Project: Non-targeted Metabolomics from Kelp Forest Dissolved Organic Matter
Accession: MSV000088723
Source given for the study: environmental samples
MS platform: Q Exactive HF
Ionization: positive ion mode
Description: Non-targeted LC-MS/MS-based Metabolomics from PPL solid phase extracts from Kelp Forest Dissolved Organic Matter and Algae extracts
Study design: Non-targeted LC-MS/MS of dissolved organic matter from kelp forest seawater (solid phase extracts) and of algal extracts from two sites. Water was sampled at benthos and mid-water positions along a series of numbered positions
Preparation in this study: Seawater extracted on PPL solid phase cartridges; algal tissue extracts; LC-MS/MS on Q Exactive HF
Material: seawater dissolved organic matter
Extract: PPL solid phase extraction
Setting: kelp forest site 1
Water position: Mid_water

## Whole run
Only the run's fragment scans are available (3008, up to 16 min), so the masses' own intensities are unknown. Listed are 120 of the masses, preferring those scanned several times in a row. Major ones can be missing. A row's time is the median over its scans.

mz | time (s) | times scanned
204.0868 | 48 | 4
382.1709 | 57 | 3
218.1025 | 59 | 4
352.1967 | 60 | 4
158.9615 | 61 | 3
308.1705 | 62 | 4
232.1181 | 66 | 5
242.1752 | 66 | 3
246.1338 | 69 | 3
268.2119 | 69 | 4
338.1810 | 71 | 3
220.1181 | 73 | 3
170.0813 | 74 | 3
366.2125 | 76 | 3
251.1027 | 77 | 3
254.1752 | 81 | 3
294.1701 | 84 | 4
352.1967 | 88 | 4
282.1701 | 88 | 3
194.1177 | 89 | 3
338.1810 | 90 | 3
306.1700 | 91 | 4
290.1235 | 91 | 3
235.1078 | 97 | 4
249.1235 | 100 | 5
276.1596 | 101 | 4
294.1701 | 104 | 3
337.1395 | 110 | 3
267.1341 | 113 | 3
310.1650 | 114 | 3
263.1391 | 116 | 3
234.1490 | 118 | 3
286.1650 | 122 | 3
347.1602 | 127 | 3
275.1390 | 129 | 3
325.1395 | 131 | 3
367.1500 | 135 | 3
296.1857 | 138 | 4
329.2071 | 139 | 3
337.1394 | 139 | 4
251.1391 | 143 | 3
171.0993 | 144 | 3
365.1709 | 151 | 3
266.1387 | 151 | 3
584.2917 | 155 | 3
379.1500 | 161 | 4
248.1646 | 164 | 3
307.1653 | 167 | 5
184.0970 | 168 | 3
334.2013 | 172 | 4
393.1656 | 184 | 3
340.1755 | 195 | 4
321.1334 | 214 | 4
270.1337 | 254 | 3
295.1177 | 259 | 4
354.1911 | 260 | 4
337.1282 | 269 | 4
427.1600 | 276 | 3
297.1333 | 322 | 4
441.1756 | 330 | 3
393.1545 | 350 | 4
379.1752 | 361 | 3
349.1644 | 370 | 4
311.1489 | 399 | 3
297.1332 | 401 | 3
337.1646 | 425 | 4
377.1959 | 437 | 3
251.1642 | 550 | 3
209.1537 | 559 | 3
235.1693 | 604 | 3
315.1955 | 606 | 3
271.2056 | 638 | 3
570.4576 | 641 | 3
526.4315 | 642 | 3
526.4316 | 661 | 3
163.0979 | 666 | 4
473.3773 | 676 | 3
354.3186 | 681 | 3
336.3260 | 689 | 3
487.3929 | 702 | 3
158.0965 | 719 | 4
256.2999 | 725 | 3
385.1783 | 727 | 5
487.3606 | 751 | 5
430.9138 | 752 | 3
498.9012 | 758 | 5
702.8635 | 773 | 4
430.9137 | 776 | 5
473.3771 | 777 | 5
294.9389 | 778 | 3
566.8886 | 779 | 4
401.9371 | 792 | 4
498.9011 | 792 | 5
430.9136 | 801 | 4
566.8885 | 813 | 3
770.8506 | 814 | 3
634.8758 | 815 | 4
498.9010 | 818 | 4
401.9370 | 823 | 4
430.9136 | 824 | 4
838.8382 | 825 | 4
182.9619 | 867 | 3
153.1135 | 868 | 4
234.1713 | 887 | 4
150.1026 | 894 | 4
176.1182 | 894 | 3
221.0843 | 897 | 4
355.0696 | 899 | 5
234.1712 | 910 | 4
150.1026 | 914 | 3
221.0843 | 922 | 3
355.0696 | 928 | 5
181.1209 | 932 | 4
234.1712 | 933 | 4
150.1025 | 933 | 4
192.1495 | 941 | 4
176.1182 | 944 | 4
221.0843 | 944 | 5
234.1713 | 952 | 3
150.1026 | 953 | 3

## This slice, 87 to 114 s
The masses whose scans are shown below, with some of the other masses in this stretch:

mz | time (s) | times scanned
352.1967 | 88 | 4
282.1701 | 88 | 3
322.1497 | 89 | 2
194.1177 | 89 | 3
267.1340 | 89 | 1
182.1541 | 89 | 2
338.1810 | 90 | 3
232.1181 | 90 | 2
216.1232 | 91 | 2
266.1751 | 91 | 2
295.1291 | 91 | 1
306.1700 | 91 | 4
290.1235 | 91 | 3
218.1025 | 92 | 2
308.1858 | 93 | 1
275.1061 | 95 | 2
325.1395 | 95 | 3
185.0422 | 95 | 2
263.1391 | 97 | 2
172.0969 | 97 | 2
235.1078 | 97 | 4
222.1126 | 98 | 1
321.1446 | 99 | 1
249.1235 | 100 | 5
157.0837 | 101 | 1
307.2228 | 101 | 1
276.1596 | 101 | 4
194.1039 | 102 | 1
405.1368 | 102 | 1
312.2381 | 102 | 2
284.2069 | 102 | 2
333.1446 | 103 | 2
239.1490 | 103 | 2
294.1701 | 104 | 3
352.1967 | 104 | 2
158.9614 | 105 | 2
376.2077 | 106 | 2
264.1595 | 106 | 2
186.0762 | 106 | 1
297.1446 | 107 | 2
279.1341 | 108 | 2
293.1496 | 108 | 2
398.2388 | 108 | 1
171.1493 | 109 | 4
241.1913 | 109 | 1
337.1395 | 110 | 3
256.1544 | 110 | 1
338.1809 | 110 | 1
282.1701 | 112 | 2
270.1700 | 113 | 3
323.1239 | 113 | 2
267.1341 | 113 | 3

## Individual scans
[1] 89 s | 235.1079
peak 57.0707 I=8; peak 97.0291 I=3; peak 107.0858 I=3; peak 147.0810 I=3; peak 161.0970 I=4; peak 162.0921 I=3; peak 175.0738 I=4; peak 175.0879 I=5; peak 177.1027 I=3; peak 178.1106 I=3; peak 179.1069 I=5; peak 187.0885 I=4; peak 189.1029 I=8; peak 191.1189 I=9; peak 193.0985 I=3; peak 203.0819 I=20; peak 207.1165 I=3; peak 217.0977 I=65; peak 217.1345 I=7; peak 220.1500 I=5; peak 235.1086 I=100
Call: Composition C12H15N2O3+; not identified further.
Peak assignments: 57.0707 C4H9+ (loss of C8H6N2O3); 97.0291 C5H5O2+ (loss of C7H10N2O); 107.0858 C8H11+ (loss of C4H4N2O3); 147.0810 C10H11O+ (loss of C2H4N2O2); 161.0970 C11H13O+ (loss of CH2N2O2); 162.0921 C10H12NO+ (loss of C2H3NO2); 175.0879 C10H11N2O+ (loss of C2H4O2); 177.1027 C10H13N2O+ (loss of C2H2O2); 179.1069 C11H15O2+ (loss of CN2O); 189.1029 C11H13N2O+ (loss of CH2O2); 191.1189 C11H15N2O+ (loss of CO2); 203.0819 C11H11N2O2+ (loss of CH4O); 217.0977 C12H13N2O2+ (loss of H2O); 235.1086 C12H15N2O3+ (precursor)

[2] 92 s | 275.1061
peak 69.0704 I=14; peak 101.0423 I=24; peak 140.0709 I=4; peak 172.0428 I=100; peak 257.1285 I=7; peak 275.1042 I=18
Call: Tentative composition C11H19N2O4S+.
Peak assignments: 69.0704 C5H9+; 101.0423 C5H9S+ (loss of C6H10N2O4); 140.0709 C7H10NO2+ (loss of C4H9NO2S); 172.0428 C7H10NO2S+ (loss of C4H9NO2); 275.1042 C11H19N2O4S+ (precursor)

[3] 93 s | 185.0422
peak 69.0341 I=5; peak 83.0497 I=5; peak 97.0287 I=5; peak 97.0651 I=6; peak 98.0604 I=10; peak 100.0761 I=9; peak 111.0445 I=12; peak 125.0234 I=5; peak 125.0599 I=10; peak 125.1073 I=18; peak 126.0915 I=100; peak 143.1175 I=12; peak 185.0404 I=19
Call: Tentative composition C6H10NaO5+. This spectrum alone may not be enough to confirm it. Much of the strong signal is not assigned to this ion.

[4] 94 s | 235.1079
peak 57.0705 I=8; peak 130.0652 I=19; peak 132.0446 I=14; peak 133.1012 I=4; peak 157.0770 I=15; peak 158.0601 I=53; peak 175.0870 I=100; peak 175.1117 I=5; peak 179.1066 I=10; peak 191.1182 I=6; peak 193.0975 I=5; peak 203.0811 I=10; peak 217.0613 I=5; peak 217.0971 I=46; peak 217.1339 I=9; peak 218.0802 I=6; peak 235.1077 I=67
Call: Composition C12H15N2O3+; not identified further.
Peak assignments: 57.0705 C4H9+ (loss of C8H6N2O3); 130.0652 C9H8N+ (loss of C3H7NO3); 132.0446 C8H6NO+ (loss of C4H9NO2); 133.1012 C10H13+ (loss of C2H2N2O3); 157.0770 C10H9N2+ (loss of C2H6O3); 158.0601 C10H8NO+ (loss of C2H7NO2); 175.0870 C10H11N2O+ (loss of C2H4O2); 179.1066 C11H15O2+ (loss of CN2O); 191.1182 C11H15N2O+ (loss of CO2); 193.0975 C10H13N2O2+ (loss of C2H2O); 203.0811 C11H11N2O2+ (loss of CH4O); 217.0971 C12H13N2O2+ (loss of H2O); 235.1077 C12H15N2O3+ (precursor)

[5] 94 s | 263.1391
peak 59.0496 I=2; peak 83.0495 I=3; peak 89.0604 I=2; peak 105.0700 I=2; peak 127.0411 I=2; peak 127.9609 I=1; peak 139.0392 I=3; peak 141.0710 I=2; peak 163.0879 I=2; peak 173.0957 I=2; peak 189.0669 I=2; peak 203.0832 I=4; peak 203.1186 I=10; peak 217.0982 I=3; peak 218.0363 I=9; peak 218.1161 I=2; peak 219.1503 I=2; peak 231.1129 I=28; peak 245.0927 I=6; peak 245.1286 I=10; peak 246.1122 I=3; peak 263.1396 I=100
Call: Composition C14H19N2O3+; not identified further.
Peak assignments: 59.0496 C3H7O+; 83.0495 C5H7O+ (loss of C9H12N2O2); 105.0700 C8H9+ (loss of C6H10N2O3); 139.0392 C7H7O3+ (loss of C7H12N2); 141.0710 C11H9+ (loss of C3H10N2O3); 163.0879 C9H11N2O+ (loss of C5H8O2); 173.0957 C12H13O+ (loss of C2H6N2O2); 189.0669 C10H9N2O2+ (loss of C4H10O); 203.1186 C12H15N2O+ (loss of C2H4O2); 217.0982 C12H13N2O2+ (loss of C2H6O); 219.1503 C13H19N2O+ (loss of CO2); 231.1129 C13H15N2O2+ (loss of CH4O); 245.1286 C14H17N2O2+ (loss of H2O); 246.1122 C14H16NO3+ (loss of NH3); 263.1396 C14H19N2O3+ (precursor)

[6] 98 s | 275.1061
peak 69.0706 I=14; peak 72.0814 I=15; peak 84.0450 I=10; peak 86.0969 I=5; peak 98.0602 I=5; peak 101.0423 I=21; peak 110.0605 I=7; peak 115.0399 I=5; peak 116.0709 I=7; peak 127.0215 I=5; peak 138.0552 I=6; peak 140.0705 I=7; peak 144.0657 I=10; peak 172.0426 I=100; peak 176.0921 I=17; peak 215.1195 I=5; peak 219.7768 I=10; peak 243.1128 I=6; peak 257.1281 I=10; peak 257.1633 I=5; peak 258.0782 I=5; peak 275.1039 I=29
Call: Tentative composition C11H19N2O4S+.
Peak assignments: 69.0706 C5H9+; 72.0814 C4H10N+; 84.0450 C4H6NO+ (loss of C7H13NO3S); 86.0969 C5H12N+ (loss of C6H7NO4S); 98.0602 C5H8NO+ (loss of C6H11NO3S); 101.0423 C5H9S+ (loss of C6H10N2O4); 110.0605 C6H8NO+ (loss of C5H11NO3S); 115.0399 C5H7O3+ (loss of C6H12N2OS); 116.0709 C5H10NO2+ (loss of C6H9NO2S); 127.0215 C6H7OS+ (loss of C5H12N2O3); 138.0552 C7H8NO2+ (loss of C4H11NO2S); 140.0705 C7H10NO2+ (loss of C4H9NO2S); 144.0657 C6H10NO3+ (loss of C5H9NOS); 172.0426 C7H10NO2S+ (loss of C4H9NO2); 176.0921 C7H14NO4+ (loss of C4H5NS); 275.1039 C11H19N2O4S+ (precursor)

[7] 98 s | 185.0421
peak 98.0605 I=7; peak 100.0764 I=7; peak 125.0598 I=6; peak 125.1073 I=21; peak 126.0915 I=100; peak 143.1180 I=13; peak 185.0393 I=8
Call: Tentative composition C6H10NaO5+. This spectrum alone may not be enough to confirm it. Much of the strong signal is not assigned to this ion.

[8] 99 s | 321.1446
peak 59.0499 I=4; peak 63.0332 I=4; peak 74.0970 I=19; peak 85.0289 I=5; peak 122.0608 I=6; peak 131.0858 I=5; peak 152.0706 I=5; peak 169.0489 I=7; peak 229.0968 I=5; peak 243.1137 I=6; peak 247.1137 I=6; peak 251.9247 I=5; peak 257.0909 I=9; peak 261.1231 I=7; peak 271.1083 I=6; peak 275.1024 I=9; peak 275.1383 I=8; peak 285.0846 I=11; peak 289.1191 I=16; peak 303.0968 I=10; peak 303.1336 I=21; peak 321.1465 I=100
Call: Tentative composition C16H21N2O5+.
Possible structures for C16H20N2O5 [M+H]+ (probability): COCCNC(=O)c1onc(-c2ccc(OC)cc2)c1C(C)O 0.14; something else 0.86
Peak assignments: 59.0499 C3H7O+; 74.0970 C4H12N+; 85.0289 C4H5O2+; 122.0608 C7H8NO+ (loss of C9H13NO4); 131.0858 C10H11+ (loss of C6H10N2O5); 152.0706 C8H10NO2+ (loss of C8H11NO3); 169.0489 C8H9O4+ (loss of C8H12N2O); 229.0968 C13H13N2O2+ (loss of C3H8O3); 243.1137 C14H15N2O2+ (loss of C2H6O3); 261.1231 C14H17N2O3+ (loss of C2H4O2); 271.1083 C15H15N2O3+; 275.1024 C14H15N2O4+ (loss of C2H6O); 289.1191 C15H17N2O4+ (loss of CH4O); 303.1336 C16H19N2O4+ (loss of H2O); 321.1465 C16H21N2O5+ (precursor)

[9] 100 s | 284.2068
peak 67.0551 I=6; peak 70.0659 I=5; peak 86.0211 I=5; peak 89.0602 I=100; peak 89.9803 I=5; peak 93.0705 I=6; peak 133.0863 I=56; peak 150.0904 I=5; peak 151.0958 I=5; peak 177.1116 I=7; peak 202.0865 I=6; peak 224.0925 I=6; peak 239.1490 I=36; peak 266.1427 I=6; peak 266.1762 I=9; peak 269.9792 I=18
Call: [M+NH4]+ of C12H26O6; best candidate, uncertain: 3,6,9,12,15-Pentaoxaheptadecan-1-ol, CCOCCOCCOCCOCCOCCO. Likely class: Organooxygen compounds.
Possible structures for C12H26O6 [M+NH4]+ (probability): 3,6,9,12,15-Pentaoxaheptadecan-1-ol, CCOCCOCCOCCOCCOCCO 0.52; something else 0.48
Peak assignments: 67.0551 C5H7+; 89.0602 C4H9O2+; 93.0705 C7H9+; 133.0863 C6H13O3+; 151.0958 C6H15O4+ (loss of C6H15NO2); 239.1490 C10H23O6+ (loss of C2H7N)

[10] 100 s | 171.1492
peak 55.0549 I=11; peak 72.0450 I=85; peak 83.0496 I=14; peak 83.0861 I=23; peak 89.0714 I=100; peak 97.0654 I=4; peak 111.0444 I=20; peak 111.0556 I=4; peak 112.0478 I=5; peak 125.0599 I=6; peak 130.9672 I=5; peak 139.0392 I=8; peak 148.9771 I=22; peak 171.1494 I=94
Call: [M+H]+ of C9H18N2O; best candidate, uncertain: 3-Cyclohexyl-1,1-dimethylurea, CN(C)C(=O)NC1CCCCC1.
Possible structures for C9H18N2O [M+H]+ (probability): 3-Cyclohexyl-1,1-dimethylurea, CN(C)C(=O)NC1CCCCC1 0.51; something else 0.49
Peak assignments: 55.0549 C4H7+ (loss of C5H12N2O); 72.0450 C3H6NO+ (loss of C6H13N); 83.0496 C5H7O+ (loss of C4H12N2); 83.0861 C6H11+ (loss of C3H8N2O); 89.0714 C3H9N2O+ (loss of C6H10); 97.0654 C6H9O+ (loss of C3H10N2); 171.1494 C9H19N2O+ (precursor)

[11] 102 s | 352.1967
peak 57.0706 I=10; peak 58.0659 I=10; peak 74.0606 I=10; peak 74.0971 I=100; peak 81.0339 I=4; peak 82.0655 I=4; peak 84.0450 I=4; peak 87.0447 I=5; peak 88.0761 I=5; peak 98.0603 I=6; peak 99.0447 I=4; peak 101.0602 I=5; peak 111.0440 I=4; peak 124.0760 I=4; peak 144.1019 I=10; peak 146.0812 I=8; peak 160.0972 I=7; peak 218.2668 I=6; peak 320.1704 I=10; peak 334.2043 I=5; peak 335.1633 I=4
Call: Tentative composition C15H30NO8+. This scan alone may not settle the call.
Peak assignments: 57.0706 C4H9+; 58.0659 C3H8N+; 74.0606 C3H8NO+; 74.0971 C4H12N+; 81.0339 C5H5O+; 82.0655 C5H8N+; 84.0450 C4H6NO+; 87.0447 C4H7O2+; 88.0761 C4H10NO+; 98.0603 C5H8NO+; 99.0447 C5H7O2+; 101.0602 C5H9O2+; 111.0440 C6H7O2+; 124.0760 C7H10NO+; 144.1019 C7H14NO2+; 146.0812 C6H12NO3+; 160.0972 C7H14NO3+ (loss of C8H16O5); 320.1704 C14H26NO7+ (loss of CH4O)

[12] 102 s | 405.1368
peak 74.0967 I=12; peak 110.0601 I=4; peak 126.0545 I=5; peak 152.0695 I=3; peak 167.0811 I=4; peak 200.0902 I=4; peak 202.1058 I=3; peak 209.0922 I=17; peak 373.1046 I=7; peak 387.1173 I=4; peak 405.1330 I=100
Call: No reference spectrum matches. No formula scored well. Fragments with one fitting formula: 110.0601 C6H8NO+, 74.0967 C4H12N+.

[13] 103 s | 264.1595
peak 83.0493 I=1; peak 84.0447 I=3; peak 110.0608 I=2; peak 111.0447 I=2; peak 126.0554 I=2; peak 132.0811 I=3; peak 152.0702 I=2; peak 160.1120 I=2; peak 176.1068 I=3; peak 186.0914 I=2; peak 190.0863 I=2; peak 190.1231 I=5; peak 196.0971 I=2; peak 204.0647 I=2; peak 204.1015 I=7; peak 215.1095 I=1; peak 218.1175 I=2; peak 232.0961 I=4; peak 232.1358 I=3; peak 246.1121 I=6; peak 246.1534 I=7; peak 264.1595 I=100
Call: Tentative composition C15H22NO3+.
Peak assignments: 83.0493 C5H7O+ (loss of C10H15NO2); 84.0447 C4H6NO+ (loss of C11H16O2); 110.0608 C6H8NO+ (loss of C9H14O2); 111.0447 C6H7O2+ (loss of C9H15NO); 126.0554 C6H8NO2+ (loss of C9H14O); 132.0811 C9H10N+ (loss of C6H12O3); 152.0702 C8H10NO2+ (loss of C7H12O); 160.1120 C11H14N+ (loss of C4H8O3); 176.1068 C11H14NO+ (loss of C4H8O2); 186.0914 C12H12NO+; 190.0863 C11H12NO2+ (loss of C4H10O); 190.1231 C12H16NO+ (loss of C3H6O2); 196.0971 C10H14NO3+ (loss of C5H8); 204.1015 C12H14NO2+ (loss of C3H8O); 218.1175 C13H16NO2+ (loss of C2H6O); 264.1595 C15H22NO3+ (precursor)

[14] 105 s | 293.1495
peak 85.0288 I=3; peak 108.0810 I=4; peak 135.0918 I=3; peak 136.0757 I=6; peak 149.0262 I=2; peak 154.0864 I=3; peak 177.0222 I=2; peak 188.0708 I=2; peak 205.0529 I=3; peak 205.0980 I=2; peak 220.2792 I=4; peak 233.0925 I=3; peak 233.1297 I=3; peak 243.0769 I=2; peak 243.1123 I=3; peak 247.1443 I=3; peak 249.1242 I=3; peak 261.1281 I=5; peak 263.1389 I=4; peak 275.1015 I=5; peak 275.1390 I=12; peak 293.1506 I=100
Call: Likely formula C15H20N2O4 ([M+H]+, ion C15H21N2O4+).
Peak assignments: 85.0288 C4H5O2+; 108.0810 C7H10N+ (loss of C8H11NO4); 135.0918 C8H11N2+ (loss of C7H10O4); 136.0757 C8H10NO+ (loss of C7H11NO3); 154.0864 C8H12NO2+ (loss of C7H9NO2); 188.0708 C11H10NO2+ (loss of C4H11NO2); 205.0980 C11H13N2O2+ (loss of C4H8O2); 233.0925 C12H13N2O3+ (loss of C3H8O); 233.1297 C13H17N2O2+ (loss of C2H4O2); 243.1123 C14H15N2O2+; 247.1443 C14H19N2O2+ (loss of CH2O2); 249.1242 C13H17N2O3+ (loss of C2H4O); 263.1389 C14H19N2O3+ (loss of CH2O); 275.1390 C15H19N2O3+ (loss of H2O); 293.1506 C15H21N2O4+ (precursor)

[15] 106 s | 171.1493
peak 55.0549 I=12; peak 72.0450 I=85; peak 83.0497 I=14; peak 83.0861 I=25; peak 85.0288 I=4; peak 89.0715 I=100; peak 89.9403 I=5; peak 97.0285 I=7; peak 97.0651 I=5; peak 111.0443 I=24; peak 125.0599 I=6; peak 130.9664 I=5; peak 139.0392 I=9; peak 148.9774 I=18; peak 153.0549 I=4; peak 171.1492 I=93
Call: [M+H]+ of C9H18N2O; best candidate, uncertain: 3-Cyclohexyl-1,1-dimethylurea, CN(C)C(=O)NC1CCCCC1.
Possible structures for C9H18N2O [M+H]+ (probability): 3-Cyclohexyl-1,1-dimethylurea, CN(C)C(=O)NC1CCCCC1 0.62; something else 0.38
Peak assignments: 55.0549 C4H7+ (loss of C5H12N2O); 72.0450 C3H6NO+ (loss of C6H13N); 83.0497 C5H7O+ (loss of C4H12N2); 83.0861 C6H11+ (loss of C3H8N2O); 89.0715 C3H9N2O+ (loss of C6H10); 97.0651 C6H9O+ (loss of C3H10N2); 171.1492 C9H19N2O+ (precursor)

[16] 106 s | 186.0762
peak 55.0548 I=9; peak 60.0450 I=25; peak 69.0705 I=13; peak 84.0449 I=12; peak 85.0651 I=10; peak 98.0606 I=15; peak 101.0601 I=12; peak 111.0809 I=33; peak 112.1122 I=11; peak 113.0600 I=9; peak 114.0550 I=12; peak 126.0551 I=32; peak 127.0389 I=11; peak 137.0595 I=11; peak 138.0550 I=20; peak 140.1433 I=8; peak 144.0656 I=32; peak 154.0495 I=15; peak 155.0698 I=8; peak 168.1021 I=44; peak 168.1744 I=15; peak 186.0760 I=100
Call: Composition C8H12NO4+; not identified further.
Peak assignments: 55.0548 C4H7+ (loss of C4H5NO4); 60.0450 C2H6NO+ (loss of C6H6O3); 69.0705 C5H9+ (loss of C3H3NO4); 84.0449 C4H6NO+ (loss of C4H6O3); 85.0651 C5H9O+ (loss of C3H3NO3); 98.0606 C5H8NO+ (loss of C3H4O3); 101.0601 C5H9O2+ (loss of C3H3NO2); 111.0809 C7H11O+ (loss of CHNO3); 113.0600 C6H9O2+ (loss of C2H3NO2); 114.0550 C5H8NO2+ (loss of C3H4O2); 126.0551 C6H8NO2+ (loss of C2H4O2); 127.0389 C6H7O3+ (loss of C2H5NO); 138.0550 C7H8NO2+ (loss of CH4O2); 144.0656 C6H10NO3+ (loss of C2H2O); 154.0495 C7H8NO3+ (loss of CH4O); 186.0760 C8H12NO4+ (precursor)

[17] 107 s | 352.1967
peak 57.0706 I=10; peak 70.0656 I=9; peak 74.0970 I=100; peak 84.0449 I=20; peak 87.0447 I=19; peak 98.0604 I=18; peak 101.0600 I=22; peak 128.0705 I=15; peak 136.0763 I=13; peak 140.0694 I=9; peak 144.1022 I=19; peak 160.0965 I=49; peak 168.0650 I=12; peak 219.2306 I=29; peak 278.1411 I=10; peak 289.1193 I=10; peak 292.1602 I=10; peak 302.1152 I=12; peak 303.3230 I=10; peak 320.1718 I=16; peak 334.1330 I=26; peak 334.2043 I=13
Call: Tentative composition C15H30NO8+. This scan alone may not settle the call.
Peak assignments: 57.0706 C4H9+; 70.0656 C4H8N+; 74.0970 C4H12N+; 84.0449 C4H6NO+; 87.0447 C4H7O2+; 98.0604 C5H8NO+; 101.0600 C5H9O2+; 128.0705 C6H10NO2+; 136.0763 C8H10NO+; 144.1022 C7H14NO2+; 160.0965 C7H14NO3+ (loss of C8H16O5); 168.0650 C8H10NO3+; 320.1718 C14H26NO7+ (loss of CH4O)

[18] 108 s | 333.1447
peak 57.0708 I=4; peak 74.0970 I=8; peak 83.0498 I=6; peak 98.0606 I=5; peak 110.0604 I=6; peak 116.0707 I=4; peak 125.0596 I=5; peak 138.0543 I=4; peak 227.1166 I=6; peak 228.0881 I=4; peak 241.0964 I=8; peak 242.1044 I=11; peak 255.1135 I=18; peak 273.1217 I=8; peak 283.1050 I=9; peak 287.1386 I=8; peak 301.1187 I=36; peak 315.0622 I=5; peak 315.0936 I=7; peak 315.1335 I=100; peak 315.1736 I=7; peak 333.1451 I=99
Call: Likely formula C17H20N2O5 ([M+H]+, ion C17H21N2O5+).

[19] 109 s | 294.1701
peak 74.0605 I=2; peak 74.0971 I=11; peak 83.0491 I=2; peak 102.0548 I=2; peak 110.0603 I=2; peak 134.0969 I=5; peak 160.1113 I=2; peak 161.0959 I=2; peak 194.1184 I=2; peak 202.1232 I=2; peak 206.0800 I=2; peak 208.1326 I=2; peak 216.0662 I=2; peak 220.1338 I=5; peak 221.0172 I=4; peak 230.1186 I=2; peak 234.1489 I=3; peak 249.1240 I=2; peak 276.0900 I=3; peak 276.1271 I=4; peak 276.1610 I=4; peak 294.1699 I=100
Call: Composition C16H24NO4+; not identified further.
Peak assignments: 74.0605 C3H8NO+; 74.0971 C4H12N+; 83.0491 C5H7O+; 102.0548 C4H8NO2+ (loss of C12H16O2); 110.0603 C6H8NO+ (loss of C10H16O3); 134.0969 C9H12N+ (loss of C7H12O4); 161.0959 C11H13O+ (loss of C5H11NO3); 194.1184 C11H16NO2+ (loss of C5H8O2); 202.1232 C13H16NO+ (loss of C3H8O3); 208.1326 C12H18NO2+ (loss of C4H6O2); 220.1338 C13H18NO2+ (loss of C3H6O2); 230.1186 C14H16NO2+; 234.1489 C14H20NO2+ (loss of C2H4O2); 294.1699 C16H24NO4+ (precursor)

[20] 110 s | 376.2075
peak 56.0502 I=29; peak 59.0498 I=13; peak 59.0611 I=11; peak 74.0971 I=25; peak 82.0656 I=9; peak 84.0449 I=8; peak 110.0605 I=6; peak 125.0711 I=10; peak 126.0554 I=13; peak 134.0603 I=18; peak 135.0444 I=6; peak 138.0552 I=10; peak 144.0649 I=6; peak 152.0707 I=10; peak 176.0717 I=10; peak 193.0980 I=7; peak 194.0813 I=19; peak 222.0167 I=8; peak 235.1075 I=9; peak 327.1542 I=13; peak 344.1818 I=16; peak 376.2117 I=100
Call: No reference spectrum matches. No formula scored well. Precursor loses CH4O to 344.1818. Fragments with one fitting formula: 152.0707 C8H10NO2+, 138.0552 C7H8NO2+, 126.0554 C6H8NO2+, 125.0711 C6H9N2O+, 110.0605 C6H8NO+, 84.0449 C4H6NO+, 82.0656 C5H8N+. Often a marker: 84.0449 (glutamate or glutamine fragment); isomers are possible.

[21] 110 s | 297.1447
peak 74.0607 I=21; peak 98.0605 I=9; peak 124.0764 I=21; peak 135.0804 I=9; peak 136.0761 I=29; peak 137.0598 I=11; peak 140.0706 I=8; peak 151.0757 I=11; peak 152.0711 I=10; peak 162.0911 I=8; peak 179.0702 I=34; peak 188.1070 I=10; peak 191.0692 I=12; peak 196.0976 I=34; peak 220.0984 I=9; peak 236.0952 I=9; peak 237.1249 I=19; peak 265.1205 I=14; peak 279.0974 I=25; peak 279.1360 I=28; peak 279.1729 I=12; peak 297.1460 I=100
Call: Tentative composition C14H21N2O5+.
Peak assignments: 74.0607 C3H8NO+; 98.0605 C5H8NO+ (loss of C9H13NO4); 124.0764 C7H10NO+ (loss of C7H11NO4); 135.0804 C9H11O+ (loss of C5H10N2O4); 136.0761 C8H10NO+ (loss of C6H11NO4); 137.0598 C8H9O2+ (loss of C6H12N2O3); 140.0706 C7H10NO2+ (loss of C7H11NO3); 151.0757 C9H11O2+ (loss of C5H10N2O3); 152.0711 C8H10NO2+ (loss of C6H11NO3); 162.0911 C10H12NO+ (loss of C4H9NO4); 179.0702 C10H11O3+ (loss of C4H10N2O2); 188.1070 C12H14NO+ (loss of C2H7NO4); 196.0976 C10H14NO3+ (loss of C4H7NO2); 297.1460 C14H21N2O5+ (precursor)

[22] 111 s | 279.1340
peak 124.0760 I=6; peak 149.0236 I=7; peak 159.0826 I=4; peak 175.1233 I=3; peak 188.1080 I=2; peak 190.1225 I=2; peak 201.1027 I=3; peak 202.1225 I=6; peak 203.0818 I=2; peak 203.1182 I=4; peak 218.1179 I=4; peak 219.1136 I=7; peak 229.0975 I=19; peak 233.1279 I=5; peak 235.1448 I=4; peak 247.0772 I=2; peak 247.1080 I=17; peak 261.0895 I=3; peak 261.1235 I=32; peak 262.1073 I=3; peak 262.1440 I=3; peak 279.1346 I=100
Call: Composition C14H19N2O4+; not identified further.
Peak assignments: 124.0760 C7H10NO+ (loss of C7H9NO3); 149.0236 C8H5O3+ (loss of C6H14N2O); 175.1233 C11H15N2+ (loss of C3H4O4); 188.1080 C12H14NO+ (loss of C2H5NO3); 190.1225 C12H16NO+ (loss of C2H3NO3); 201.1027 C12H13N2O+ (loss of C2H6O3); 202.1225 C13H16NO+ (loss of CH3NO3); 203.0818 C11H11N2O2+ (loss of C3H8O2); 203.1182 C12H15N2O+ (loss of C2H4O3); 218.1179 C13H16NO2+ (loss of CH3NO2); 219.1136 C12H15N2O2+ (loss of C2H4O2); 229.0975 C13H13N2O2+; 233.1279 C13H17N2O2+ (loss of CH2O2); 235.1448 C13H19N2O2+ (loss of CO2); 247.1080 C13H15N2O3+ (loss of CH4O); 261.1235 C14H17N2O3+ (loss of H2O); 262.1073 C14H16NO4+ (loss of NH3); 279.1346 C14H19N2O4+ (precursor)

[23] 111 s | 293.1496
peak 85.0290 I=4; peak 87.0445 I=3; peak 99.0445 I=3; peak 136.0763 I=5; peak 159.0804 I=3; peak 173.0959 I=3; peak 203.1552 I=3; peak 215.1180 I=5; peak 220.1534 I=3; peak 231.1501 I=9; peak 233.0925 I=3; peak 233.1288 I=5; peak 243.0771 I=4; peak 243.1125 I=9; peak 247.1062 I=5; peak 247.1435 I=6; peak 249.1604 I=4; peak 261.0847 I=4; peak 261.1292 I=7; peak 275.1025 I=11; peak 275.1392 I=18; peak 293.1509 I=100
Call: Likely formula C15H20N2O4 ([M+H]+, ion C15H21N2O4+).
Peak assignments: 85.0290 C4H5O2+; 87.0445 C4H7O2+; 99.0445 C5H7O2+ (loss of C10H14N2O2); 136.0763 C8H10NO+ (loss of C7H11NO3); 159.0804 C11H11O+ (loss of C4H10N2O3); 173.0959 C12H13O+ (loss of C3H8N2O3); 203.1552 C13H19N2+ (loss of C2H2O4); 215.1180 C13H15N2O+ (loss of C2H6O3); 231.1501 C14H19N2O+ (loss of CH2O3); 233.0925 C12H13N2O3+ (loss of C3H8O); 233.1288 C13H17N2O2+ (loss of C2H4O2); 243.1125 C14H15N2O2+; 249.1604 C14H21N2O2+ (loss of CO2); 275.1392 C15H19N2O3+ (loss of H2O); 293.1509 C15H21N2O4+ (precursor)

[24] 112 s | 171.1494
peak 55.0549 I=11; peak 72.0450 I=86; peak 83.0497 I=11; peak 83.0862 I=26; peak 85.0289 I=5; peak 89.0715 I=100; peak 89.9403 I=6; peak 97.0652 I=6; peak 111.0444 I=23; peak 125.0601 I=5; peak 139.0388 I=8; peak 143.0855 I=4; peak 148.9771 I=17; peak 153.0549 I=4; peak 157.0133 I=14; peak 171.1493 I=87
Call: [M+H]+ of C9H18N2O; best candidate, uncertain: 3-Cyclohexyl-1,1-dimethylurea, CN(C)C(=O)NC1CCCCC1.
Possible structures for C9H18N2O [M+H]+ (probability): 3-Cyclohexyl-1,1-dimethylurea, CN(C)C(=O)NC1CCCCC1 0.62; something else 0.38
Peak assignments: 55.0549 C4H7+ (loss of C5H12N2O); 72.0450 C3H6NO+ (loss of C6H13N); 83.0497 C5H7O+ (loss of C4H12N2); 83.0862 C6H11+ (loss of C3H8N2O); 89.0715 C3H9N2O+ (loss of C6H10); 97.0652 C6H9O+ (loss of C3H10N2); 171.1493 C9H19N2O+ (precursor)

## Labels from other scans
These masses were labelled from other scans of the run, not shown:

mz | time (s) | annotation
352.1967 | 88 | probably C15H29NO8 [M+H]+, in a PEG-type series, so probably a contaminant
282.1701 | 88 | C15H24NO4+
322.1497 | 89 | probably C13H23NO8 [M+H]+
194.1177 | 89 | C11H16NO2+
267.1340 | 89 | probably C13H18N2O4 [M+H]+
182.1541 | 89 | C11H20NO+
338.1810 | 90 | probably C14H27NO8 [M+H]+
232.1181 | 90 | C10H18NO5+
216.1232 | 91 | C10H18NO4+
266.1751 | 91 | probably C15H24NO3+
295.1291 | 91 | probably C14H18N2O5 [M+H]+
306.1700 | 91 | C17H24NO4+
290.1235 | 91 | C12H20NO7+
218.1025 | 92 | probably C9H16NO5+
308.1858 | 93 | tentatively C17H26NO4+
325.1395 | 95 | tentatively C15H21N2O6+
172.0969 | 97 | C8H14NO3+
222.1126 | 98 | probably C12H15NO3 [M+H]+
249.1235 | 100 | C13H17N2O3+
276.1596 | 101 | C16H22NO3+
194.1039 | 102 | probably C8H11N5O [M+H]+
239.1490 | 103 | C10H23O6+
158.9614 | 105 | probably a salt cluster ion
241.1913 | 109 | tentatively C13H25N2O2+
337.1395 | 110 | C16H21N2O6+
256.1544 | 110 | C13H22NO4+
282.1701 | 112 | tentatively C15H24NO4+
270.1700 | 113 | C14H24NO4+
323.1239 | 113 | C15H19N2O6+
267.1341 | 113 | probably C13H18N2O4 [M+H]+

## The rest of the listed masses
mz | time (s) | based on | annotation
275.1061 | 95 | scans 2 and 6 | tentatively C11H19N2O4S+
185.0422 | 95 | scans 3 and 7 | tentatively C6H10NaO5+ (the spectrum may be mixed)
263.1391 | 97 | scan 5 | C14H19N2O3+
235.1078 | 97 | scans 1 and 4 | C12H15N2O3+
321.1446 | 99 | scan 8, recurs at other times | tentatively C16H21N2O5+ (perhaps background, or a peak's tail)
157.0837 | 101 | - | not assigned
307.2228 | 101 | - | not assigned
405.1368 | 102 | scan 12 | not assigned
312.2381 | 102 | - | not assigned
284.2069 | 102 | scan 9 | tentatively 3,6,9,12,15-Pentaoxaheptadecan-1-ol, C12H26O6 [M+NH4]+, usually a lab contaminant
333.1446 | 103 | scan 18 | probably C17H20N2O5 [M+H]+
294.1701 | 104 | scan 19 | C16H24NO4+
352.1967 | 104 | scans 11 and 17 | tentatively C15H30NO8+
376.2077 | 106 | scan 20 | not assigned
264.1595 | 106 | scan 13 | tentatively C15H22NO3+
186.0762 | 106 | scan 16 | C8H12NO4+
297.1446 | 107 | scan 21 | tentatively C14H21N2O5+
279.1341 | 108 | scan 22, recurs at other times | C14H19N2O4+ (perhaps background, or a peak's tail)
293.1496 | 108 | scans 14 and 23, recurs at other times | probably C15H20N2O4 [M+H]+ (perhaps background, or a peak's tail)
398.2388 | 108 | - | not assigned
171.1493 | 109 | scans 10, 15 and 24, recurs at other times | tentatively 3-Cyclohexyl-1,1-dimethylurea, C9H18N2O [M+H]+ (perhaps background, or a peak's tail)
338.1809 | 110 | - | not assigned